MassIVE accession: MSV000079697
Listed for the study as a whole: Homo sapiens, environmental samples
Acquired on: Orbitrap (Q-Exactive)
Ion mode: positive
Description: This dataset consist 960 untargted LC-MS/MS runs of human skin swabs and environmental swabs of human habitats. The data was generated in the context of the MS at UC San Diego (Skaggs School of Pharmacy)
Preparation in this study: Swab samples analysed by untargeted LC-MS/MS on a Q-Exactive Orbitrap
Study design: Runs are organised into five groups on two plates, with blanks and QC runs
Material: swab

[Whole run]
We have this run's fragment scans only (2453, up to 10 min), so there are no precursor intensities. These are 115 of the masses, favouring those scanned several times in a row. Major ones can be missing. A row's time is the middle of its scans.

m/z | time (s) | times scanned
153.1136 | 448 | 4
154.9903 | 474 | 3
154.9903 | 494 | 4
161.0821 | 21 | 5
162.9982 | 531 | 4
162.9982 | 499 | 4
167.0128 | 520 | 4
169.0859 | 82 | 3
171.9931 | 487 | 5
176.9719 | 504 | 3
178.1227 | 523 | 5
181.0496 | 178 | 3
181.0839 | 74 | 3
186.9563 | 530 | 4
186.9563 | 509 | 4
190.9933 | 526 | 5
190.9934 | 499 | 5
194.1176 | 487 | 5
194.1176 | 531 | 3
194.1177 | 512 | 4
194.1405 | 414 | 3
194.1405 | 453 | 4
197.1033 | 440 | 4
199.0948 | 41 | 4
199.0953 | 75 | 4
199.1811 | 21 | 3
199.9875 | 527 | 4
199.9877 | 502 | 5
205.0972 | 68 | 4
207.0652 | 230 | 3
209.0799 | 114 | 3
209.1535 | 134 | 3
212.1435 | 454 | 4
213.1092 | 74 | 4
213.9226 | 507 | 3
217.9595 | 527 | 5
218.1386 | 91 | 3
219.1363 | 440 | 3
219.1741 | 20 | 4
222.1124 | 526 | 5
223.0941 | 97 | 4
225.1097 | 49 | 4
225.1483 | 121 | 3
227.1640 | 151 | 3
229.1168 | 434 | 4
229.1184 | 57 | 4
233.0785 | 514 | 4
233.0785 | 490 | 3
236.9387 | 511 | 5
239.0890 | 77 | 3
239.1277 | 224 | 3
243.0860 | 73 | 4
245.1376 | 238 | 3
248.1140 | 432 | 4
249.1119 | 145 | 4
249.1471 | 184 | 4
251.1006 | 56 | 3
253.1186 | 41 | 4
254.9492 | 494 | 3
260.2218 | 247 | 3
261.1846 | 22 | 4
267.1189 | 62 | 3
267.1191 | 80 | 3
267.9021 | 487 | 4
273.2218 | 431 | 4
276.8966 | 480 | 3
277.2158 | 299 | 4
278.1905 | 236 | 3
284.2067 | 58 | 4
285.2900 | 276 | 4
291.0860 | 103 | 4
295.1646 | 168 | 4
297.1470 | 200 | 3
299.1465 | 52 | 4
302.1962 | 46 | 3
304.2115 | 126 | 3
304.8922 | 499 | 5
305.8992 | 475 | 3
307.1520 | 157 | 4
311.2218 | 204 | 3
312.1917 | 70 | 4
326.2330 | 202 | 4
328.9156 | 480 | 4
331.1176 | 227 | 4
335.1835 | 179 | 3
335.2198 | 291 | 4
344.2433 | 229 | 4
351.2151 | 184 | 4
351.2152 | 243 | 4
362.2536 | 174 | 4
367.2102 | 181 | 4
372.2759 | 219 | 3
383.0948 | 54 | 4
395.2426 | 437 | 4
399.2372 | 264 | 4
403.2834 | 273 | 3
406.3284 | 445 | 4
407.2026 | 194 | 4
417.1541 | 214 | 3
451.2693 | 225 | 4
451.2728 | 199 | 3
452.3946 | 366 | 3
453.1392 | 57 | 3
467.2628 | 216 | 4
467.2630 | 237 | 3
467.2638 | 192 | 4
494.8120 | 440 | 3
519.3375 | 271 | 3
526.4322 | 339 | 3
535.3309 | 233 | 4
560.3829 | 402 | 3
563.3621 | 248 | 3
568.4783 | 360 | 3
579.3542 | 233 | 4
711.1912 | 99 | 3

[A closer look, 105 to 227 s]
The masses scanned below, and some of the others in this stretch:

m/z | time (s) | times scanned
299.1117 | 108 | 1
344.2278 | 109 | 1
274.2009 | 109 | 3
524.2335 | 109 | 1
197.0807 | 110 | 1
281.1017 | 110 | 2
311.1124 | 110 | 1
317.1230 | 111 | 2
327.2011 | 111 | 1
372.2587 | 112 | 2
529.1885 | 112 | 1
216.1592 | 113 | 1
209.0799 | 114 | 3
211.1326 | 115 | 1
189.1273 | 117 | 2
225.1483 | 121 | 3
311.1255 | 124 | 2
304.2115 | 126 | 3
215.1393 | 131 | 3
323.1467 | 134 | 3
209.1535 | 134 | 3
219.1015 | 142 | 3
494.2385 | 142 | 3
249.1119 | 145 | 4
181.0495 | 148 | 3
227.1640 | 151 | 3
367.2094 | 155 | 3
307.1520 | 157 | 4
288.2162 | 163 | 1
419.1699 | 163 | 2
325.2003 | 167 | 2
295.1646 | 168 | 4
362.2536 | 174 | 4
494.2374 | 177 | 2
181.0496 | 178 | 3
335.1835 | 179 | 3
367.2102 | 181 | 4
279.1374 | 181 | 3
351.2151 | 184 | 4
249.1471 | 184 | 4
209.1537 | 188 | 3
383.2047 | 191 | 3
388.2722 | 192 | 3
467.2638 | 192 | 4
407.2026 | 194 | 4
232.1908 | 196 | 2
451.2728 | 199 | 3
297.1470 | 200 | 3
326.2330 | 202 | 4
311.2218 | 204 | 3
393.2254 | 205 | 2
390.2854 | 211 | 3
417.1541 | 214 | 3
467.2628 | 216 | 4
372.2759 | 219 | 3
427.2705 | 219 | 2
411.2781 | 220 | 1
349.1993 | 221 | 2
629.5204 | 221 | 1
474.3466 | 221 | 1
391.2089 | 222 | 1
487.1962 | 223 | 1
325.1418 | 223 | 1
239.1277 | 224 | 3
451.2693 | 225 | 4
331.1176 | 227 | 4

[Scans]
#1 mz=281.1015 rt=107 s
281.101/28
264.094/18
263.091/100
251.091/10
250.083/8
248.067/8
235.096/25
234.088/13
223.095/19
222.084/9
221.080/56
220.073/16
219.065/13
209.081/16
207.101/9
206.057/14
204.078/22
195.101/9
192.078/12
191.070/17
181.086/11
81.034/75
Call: Composition C14H17O6+; not identified further. (p = 0.99).
Peak formulas, by exact mass: 81.034 C5H5O+; 181.086 C10H13O3+; 191.070 C11H11O3+; 192.078 C11H12O3+•; 195.101 C11H15O3+; 204.078 C12H12O3+•; 206.057 C11H10O4+•; 207.101 C12H15O3+; 209.081 C11H13O4+; 219.065 C12H11O4+; 220.073 C12H12O4+•; 221.080 C12H13O4+; 234.088 C13H14O4+•; 235.096 C13H15O4+; 251.091 C13H15O5+; 263.091 C14H15O5+; 281.101 precursor

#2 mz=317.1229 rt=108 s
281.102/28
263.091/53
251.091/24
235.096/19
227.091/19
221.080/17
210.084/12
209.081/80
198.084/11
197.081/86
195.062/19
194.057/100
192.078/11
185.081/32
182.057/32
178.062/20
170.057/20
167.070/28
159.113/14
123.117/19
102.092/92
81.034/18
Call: C14H21O8+; most likely C14H20O8 as [M+H]+. No structure assigned. (p = 0.95).
Peak formulas, by exact mass: 81.034 C5H5O+; 123.117 C9H15+; 167.070 C9H11O3+; 170.057 C8H10O4+•; 178.062 C10H10O3+•; 182.057 C9H10O4+•; 185.081 C9H13O4+; 192.078 C11H12O3+•; 194.057 C10H10O4+•; 197.081 C10H13O4+; 209.081 C11H13O4+; 221.080 C12H13O4+; 227.091 C11H15O5+; 235.096 C13H15O4+; 251.091 C13H15O5+; 263.091 C14H15O5+; 281.102 C14H17O6+

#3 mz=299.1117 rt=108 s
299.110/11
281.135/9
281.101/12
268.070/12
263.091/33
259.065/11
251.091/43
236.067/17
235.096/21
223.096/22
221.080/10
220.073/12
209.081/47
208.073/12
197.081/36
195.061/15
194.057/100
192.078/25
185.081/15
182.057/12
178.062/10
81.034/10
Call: Comes out with scan 2, and the two masses fit one molecule, C14H20O8, as [M+H]+ there and [M+H-H2O]+ here. The ion is then C14H19O7+.
Peak formulas, by exact mass: 81.034 C5H5O+; 178.062 C10H10O3+•; 182.057 C9H10O4+•; 185.081 C9H13O4+; 192.078 C11H12O3+•; 194.057 C10H10O4+•; 197.081 C10H13O4+; 208.073 C11H12O4+•; 209.081 C11H13O4+; 220.073 C12H12O4+•; 221.080 C12H13O4+; 223.096 C12H15O4+; 235.096 C13H15O4+; 236.067 C12H12O5+•; 251.091 C13H15O5+; 263.091 C14H15O5+; 281.101 C14H17O6+; 299.110 precursor

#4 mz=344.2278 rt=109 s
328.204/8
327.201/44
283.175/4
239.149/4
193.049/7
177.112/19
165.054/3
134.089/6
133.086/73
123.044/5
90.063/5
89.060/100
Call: C14H30O8, seen as [M+NH4]+; assigned to heptaethylene glycol, OCCOCCOCCOCCOCCOCCOCCO. (p = 0.95). Class: Organooxygen compounds.
Peak formulas, by exact mass: 89.060 C4H9O2+ from *CCOCCO; 123.044 C7H7O2+; 133.086 C6H13O3+ from *CCOCCOCCO; 177.112 C8H17O4+ from *CCOCCOCCOCCO; 327.201 C14H31O8+
Possible structures for C14H30O8 [M+NH4]+ (probability): heptaethylene glycol, OCCOCCOCCOCCOCCOCCOCCO, p=0.95; not listed, p=0.05

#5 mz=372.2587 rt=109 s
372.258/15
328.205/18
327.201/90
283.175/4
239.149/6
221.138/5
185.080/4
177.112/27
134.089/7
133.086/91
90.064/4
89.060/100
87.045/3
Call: C16H38NO8+; most likely C16H34O8 as [M+NH4]+. No structure assigned. (p = 0.94). Class: Organooxygen compounds.
Peak formulas, by exact mass: 89.060 C4H9O2+; 133.086 C6H13O3+; 177.112 C8H17O4+; 239.149 C10H23O6+; 283.175 C12H27O7+; 327.201 C14H31O8+; 372.258 precursor
Possible structures for C16H34O8 [M+NH4]+ (probability): CCOCCOCCOCCOCCOCCOCCOCCO, p=0.20; not listed, p=0.80

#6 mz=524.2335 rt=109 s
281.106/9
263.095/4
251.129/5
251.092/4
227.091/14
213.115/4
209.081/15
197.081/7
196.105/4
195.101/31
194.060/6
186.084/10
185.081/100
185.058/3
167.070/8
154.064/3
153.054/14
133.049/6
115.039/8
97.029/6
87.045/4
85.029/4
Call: Level 3: related to the [M+NH4]+ ion of Kelampayoside A, COc1cc(OC2OC(COC3OCC(O)(CO)C3O)C(O)C(O)C2O)cc(OC)c1OC, with +C2H4 (+28.0313 Da). That gives C22H34O13 ([M+NH4]+). The link is tentative.
Peak formulas, by exact mass: 85.029 C4H5O2+; 97.029 C5H5O2+; 115.039 C5H7O3+; 133.049 C5H9O4+; 153.054 C8H9O3+; 167.070 C9H11O3+; 185.081 C9H13O4+; 194.060 C13H8NO+; 195.101 C11H15O3+; 197.081 C10H13O4+; 209.081 C11H13O4+; 227.091 C11H15O5+; 251.092 C13H15O5+

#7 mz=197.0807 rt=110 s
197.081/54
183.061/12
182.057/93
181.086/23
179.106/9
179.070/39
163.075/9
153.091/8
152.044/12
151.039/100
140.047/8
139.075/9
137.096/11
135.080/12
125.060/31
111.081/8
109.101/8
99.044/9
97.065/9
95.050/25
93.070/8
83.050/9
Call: Composition C10H13O4+; not identified further. (p = 1.00).
Peak formulas, by exact mass: 83.050 C5H7O+; 93.070 C7H9+; 95.050 C6H7O+; 97.065 C6H9O+; 99.044 C5H7O2+; 109.101 C8H13+; 111.081 C7H11O+; 125.060 C7H9O2+; 135.080 C9H11O+; 139.075 C8H11O2+; 151.039 C8H7O3+; 153.091 C9H13O2+; 179.070 C10H11O3+; 182.057 C9H10O4+•; 197.081 precursor

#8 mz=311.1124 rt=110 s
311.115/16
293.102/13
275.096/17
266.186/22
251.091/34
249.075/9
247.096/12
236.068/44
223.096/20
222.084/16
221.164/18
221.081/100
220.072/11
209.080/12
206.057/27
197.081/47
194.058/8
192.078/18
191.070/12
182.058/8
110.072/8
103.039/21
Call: Ion formula probably C15H19O7+. (p = 0.51).
Peak formulas, by exact mass: 103.039 C4H7O3+; 191.070 C11H11O3+; 192.078 C11H12O3+•; 197.081 C10H13O4+; 206.057 C11H10O4+•; 209.080 C11H13O4+; 221.081 C12H13O4+; 223.096 C12H15O4+; 236.068 C12H12O5+•; 247.096 C14H15O4+; 249.075 C13H13O5+; 251.091 C13H15O5+; 293.102 C15H17O6+; 311.115 precursor

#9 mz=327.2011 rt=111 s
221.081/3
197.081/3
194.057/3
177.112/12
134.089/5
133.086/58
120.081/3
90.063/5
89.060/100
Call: Comes out with scan 4, and together they fit one molecule, C14H30O8, as [M+NH4]+ there and [M+H]+ here. C14H30O8, seen as [M+H]+; assigned to heptaethylene glycol, OCCOCCOCCOCCOCCOCCOCCO. (p = 0.95). Class: Organooxygen compounds.
Peak formulas, by exact mass: 89.060 C4H9O2+ from *CCOCCO; 133.086 C6H13O3+ from *CCOCCOCCO; 177.112 C8H17O4+ from *CCOCCOCCOCCO
Possible structures for C14H30O8 [M+H]+ (probability): heptaethylene glycol, OCCOCCOCCOCCOCCOCCOCCO, p=0.95; not listed, p=0.05

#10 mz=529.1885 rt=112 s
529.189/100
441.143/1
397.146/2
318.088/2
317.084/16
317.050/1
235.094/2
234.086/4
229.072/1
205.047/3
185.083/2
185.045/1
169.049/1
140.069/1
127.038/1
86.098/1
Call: Elutes with scan 6, and together they fit one molecule, C22H34O13, as [M+NH4]+ there and [M+Na]+ here. That would make the ion C22H34NaO13+.
Peak formulas, by exact mass: 169.049 C8H9O4+; 185.045 C8H9O5+; 205.047 C9H10NaO4+; 234.086 C11H15NaO4+•; 235.094 C11H16NaO4+; 317.050 C12H13O10+; 317.084 C11H18NaO9+; 397.146 C17H26NaO9+; 529.189 precursor

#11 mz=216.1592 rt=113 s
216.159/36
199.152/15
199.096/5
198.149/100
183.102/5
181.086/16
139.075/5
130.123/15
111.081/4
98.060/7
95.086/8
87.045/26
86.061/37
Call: C11H22NO3+; most likely C11H21NO3 as [M+H]+. No structure assigned. (p = 0.95).
Peak formulas, by exact mass: 86.061 C4H8NO+; 87.045 C4H7O2+; 95.086 C7H11+; 98.060 C5H8NO+; 111.081 C7H11O+; 130.123 C7H16NO+; 139.075 C8H11O2+; 198.149 C11H20NO2+; 216.159 precursor

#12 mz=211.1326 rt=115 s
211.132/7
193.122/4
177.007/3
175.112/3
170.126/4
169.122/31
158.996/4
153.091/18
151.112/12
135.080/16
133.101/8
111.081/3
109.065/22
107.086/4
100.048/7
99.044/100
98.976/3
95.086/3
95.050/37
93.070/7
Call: Composition C12H19O3+; not identified further. (p = 1.00).
Peak formulas, by exact mass: 93.070 C7H9+; 95.050 C6H7O+; 99.044 C5H7O2+; 109.065 C7H9O+; 133.101 C10H13+; 135.080 C9H11O+; 151.112 C10H15O+; 153.091 C9H13O2+; 169.122 C10H17O2+; 193.122 C12H17O2+; 211.132 precursor

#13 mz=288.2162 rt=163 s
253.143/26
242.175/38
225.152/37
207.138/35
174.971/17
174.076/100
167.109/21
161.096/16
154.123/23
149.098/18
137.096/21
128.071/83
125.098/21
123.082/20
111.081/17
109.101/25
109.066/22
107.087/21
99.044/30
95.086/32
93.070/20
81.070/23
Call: Composition C15H30NO4+; not identified further. (p = 0.95).
Peak formulas, by exact mass: 81.070 C6H9+; 93.070 C7H9+; 95.086 C7H11+; 99.044 C5H7O2+; 109.101 C8H13+; 111.081 C7H11O+; 137.096 C9H13O+; 154.123 C9H16NO+; 174.076 C7H12NO4+; 207.138 C13H19O2+; 242.175 C13H24NO3+

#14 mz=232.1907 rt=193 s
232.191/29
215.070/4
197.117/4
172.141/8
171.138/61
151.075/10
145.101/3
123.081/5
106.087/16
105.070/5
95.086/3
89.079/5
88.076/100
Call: C12H26NO3+; most likely C12H25NO3 as [M+H]+. No structure assigned. (p = 0.98). Class: Fatty Acyls.
Peak formulas, by exact mass: 88.076 C4H10NO+; 105.070 C8H9+; 106.087 C4H12NO2+; 123.081 C8H11O+; 171.138 C10H19O2+; 232.191 precursor
Possible structures for C12H25NO3 [M+H]+ (probability): N,N-bis(2-hydroxyethyl)octanamide, CCCCCCCC(=O)N(CCO)CCO, p=0.15; not listed, p=0.85

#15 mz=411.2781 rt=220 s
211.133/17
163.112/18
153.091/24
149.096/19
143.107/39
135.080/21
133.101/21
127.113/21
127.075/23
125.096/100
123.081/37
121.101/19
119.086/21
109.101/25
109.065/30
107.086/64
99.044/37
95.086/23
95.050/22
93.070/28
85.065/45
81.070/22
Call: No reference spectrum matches. Formula: undetermined. Low-mass fragments fit 163.112 C11H15O+, 149.096 C10H13O+, 143.107 C8H15O2+, 135.080 C9H11O+, 133.101 C10H13+, 127.075 C7H11O2+, 125.096 C8H13O+, 123.081 C8H11O+, 121.101 C9H13+, 119.086 C9H11+, 109.101 C8H13+, 109.065 C7H9O+, 107.086 C8H11+, 99.044 C5H7O2+, 95.086 C7H11+, 95.050 C6H7O+, 93.070 C7H9+, 85.065 C5H9O+, 81.070 C6H9+.

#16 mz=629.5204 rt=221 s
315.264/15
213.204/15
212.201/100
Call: Ion formula probably C34H69N4O6+. (p = 0.84).
Peak formulas, by exact mass: 212.201 C13H26NO+; 315.264 C17H35N2O3+

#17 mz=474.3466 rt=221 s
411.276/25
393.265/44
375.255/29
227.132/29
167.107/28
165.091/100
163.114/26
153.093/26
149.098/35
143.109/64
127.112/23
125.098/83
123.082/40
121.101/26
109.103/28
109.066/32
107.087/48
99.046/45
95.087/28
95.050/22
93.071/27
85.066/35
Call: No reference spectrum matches. Formula: undetermined. Low-mass fragments fit 167.107 C10H15O2+, 127.112 C8H15O+, 121.101 C9H13+, 95.050 C6H7O+.

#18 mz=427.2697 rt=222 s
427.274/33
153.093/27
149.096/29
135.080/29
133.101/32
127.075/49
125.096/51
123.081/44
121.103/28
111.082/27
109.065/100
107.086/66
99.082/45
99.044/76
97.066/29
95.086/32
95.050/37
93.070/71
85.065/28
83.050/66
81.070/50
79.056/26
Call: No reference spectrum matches. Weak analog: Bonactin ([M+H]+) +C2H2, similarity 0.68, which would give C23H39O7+. Ranked ion formulas (unconfirmed): C23H39O7+ 0.33; C24H35N4O3+ 0.15. Low-mass fragments fit 149.096 C10H13O+, 135.080 C9H11O+, 133.101 C10H13+, 127.075 C7H11O2+, 125.096 C8H13O+, 123.081 C8H11O+, 109.065 C7H9O+, 107.086 C8H11+, 99.044 C5H7O2+, 95.086 C7H11+, 95.050 C6H7O+, 93.070 C7H9+, 85.065 C5H9O+, 83.050 C5H7O+, 81.070 C6H9+.

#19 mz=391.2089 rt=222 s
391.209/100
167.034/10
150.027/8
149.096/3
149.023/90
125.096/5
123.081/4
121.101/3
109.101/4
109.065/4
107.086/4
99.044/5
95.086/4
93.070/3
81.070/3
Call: Ion formula probably C20H32NaO6+. A better scan would help confirm this. (p = 0.69).
Peak formulas, by exact mass: 95.086 C7H11+; 99.044 C5H7O2+; 107.086 C8H11+; 123.081 C8H11O+; 125.096 C8H13O+; 149.023 C8H5O3+; 167.034 C8H7O4+; 391.209 precursor

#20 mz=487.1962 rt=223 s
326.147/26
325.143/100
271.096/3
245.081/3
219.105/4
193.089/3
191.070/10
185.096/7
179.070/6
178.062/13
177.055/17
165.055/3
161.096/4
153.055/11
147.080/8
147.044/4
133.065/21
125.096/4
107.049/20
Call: Ion formula probably C26H31O9+. A better scan would help confirm this. (p = 0.73).
Peak formulas, by exact mass: 107.049 C7H7O+; 133.065 C9H9O+; 147.080 C10H11O+; 153.055 C8H9O3+; 177.055 C10H9O3+; 178.062 C10H10O3+•; 179.070 C10H11O3+; 185.096 C13H13O+; 191.070 C11H11O3+; 325.143 C20H21O4+

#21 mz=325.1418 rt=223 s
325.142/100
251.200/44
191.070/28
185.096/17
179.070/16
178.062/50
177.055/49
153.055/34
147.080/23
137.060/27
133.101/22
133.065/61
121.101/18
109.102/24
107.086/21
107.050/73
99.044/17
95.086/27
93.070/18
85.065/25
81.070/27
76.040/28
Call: Ion formula probably C20H21O4+. A better scan would help confirm this. (p = 0.69).
Peak formulas, by exact mass: 81.070 C6H9+; 85.065 C5H9O+; 93.070 C7H9+; 95.086 C7H11+; 99.044 C5H7O2+; 107.050 C7H7O+; 107.086 C8H11+; 109.102 C8H13+; 121.101 C9H13+; 133.065 C9H9O+; 133.101 C10H13+; 137.060 C8H9O2+; 147.080 C10H11O+; 153.055 C8H9O3+; 177.055 C10H9O3+; 178.062 C10H10O3+•; 179.070 C10H11O3+; 185.096 C13H13O+; 191.070 C11H11O3+; 325.142 precursor

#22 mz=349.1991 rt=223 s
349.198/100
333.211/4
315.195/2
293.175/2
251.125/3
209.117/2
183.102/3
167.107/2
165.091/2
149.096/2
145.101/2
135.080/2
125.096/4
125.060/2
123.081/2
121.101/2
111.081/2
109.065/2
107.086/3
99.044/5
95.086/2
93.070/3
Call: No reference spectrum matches. Formula: undetermined. Low-mass fragments fit 167.107 C10H15O2+, 149.096 C10H13O+, 145.101 C11H13+, 135.080 C9H11O+, 125.096 C8H13O+, 125.060 C7H9O2+, 123.081 C8H11O+, 121.101 C9H13+, 111.081 C7H11O+, 109.065 C7H9O+, 107.086 C8H11+, 99.044 C5H7O2+, 95.086 C7H11+, 93.070 C7H9+.

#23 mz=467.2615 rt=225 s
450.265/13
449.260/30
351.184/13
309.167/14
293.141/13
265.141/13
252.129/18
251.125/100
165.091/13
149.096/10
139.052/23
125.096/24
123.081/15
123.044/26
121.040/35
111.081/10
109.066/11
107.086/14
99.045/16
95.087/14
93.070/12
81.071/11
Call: Ion formula probably C25H39O8+. A better scan would help confirm this.

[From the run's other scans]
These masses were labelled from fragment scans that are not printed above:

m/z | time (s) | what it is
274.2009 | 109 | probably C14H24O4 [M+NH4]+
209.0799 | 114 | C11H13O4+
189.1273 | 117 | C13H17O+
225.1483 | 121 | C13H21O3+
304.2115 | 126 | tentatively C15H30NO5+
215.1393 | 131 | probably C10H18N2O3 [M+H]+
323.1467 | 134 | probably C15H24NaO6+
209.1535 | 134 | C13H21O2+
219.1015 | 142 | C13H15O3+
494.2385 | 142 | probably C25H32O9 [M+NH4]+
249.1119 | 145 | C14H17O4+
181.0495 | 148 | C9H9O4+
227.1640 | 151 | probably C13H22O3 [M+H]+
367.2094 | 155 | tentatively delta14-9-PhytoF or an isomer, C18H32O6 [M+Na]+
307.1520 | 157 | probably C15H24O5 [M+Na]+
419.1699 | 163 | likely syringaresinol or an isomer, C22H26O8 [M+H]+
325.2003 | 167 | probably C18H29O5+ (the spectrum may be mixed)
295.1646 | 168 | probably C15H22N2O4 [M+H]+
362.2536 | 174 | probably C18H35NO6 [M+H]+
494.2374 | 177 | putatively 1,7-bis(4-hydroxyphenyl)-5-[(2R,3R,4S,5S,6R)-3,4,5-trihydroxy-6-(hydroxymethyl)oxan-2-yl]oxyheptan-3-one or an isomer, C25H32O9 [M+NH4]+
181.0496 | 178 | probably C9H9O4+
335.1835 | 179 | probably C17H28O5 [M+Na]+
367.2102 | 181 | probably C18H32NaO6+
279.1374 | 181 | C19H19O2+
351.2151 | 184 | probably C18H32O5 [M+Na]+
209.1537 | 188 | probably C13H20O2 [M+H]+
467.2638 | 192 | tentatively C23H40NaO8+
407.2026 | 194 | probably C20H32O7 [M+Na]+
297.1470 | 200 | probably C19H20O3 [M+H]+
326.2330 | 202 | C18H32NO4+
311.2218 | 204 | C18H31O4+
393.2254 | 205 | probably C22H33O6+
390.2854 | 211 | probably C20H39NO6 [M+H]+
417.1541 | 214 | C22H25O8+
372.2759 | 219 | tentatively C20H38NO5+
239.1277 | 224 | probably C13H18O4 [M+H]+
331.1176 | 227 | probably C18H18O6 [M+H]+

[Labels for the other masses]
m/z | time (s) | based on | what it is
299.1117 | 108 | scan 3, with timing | probably [M+H-H2O]+ of the molecule that gives 317.1230 (C14H20O8)
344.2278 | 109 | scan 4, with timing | probably [M+NH4]+ of the molecule that gives 327.2011 (heptaethylene glycol), usually a lab contaminant
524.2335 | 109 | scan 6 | probably C22H34O13 [M+NH4]+
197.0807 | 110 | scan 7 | C10H13O4+
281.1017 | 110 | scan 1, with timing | probably [M+H-2H2O]+ of the molecule that gives 317.1230 (C14H20O8)
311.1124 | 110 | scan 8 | tentatively C15H19O7+
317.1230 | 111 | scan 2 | probably C14H20O8 [M+H]+
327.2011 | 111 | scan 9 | heptaethylene glycol, C14H30O8 [M+H]+, usually a lab contaminant
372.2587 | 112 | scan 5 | probably C16H34O8 [M+NH4]+, in a PEG-type series, so probably a contaminant
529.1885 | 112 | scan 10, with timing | probably [M+Na]+ of the molecule that gives 524.2335 (C22H34O13)
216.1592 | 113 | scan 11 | probably C11H21NO3 [M+H]+
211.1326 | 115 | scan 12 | C12H19O3+
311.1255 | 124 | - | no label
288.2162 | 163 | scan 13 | C15H30NO4+
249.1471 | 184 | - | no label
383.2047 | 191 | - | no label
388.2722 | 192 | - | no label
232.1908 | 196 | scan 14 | probably C12H25NO3 [M+H]+
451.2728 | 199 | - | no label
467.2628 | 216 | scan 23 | tentatively C25H39O8+
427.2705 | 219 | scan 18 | no label
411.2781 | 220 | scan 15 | no label
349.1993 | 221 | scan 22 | no label
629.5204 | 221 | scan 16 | tentatively C34H69N4O6+
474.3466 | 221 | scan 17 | no label
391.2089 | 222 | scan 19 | tentatively C20H32NaO6+
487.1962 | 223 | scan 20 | tentatively C26H31O9+
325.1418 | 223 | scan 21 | tentatively C20H21O4+
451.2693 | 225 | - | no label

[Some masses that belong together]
- At 109 s, 2 masses probably come from one molecule, C22H34O13: 524.2335 [M+NH4]+ and 529.1885 [M+Na]+.
- At 111 s, 3 masses probably come from one molecule, C14H20O8: 317.1230 [M+H]+, 299.1117 [M+H-H2O]+ and 281.1017 [M+H-2H2O]+.
- At 111 s, 2 masses probably come from one molecule, heptaethylene glycol (C14H30O8), usually a lab contaminant: 327.2011 [M+H]+ and 344.2278 [M+NH4]+.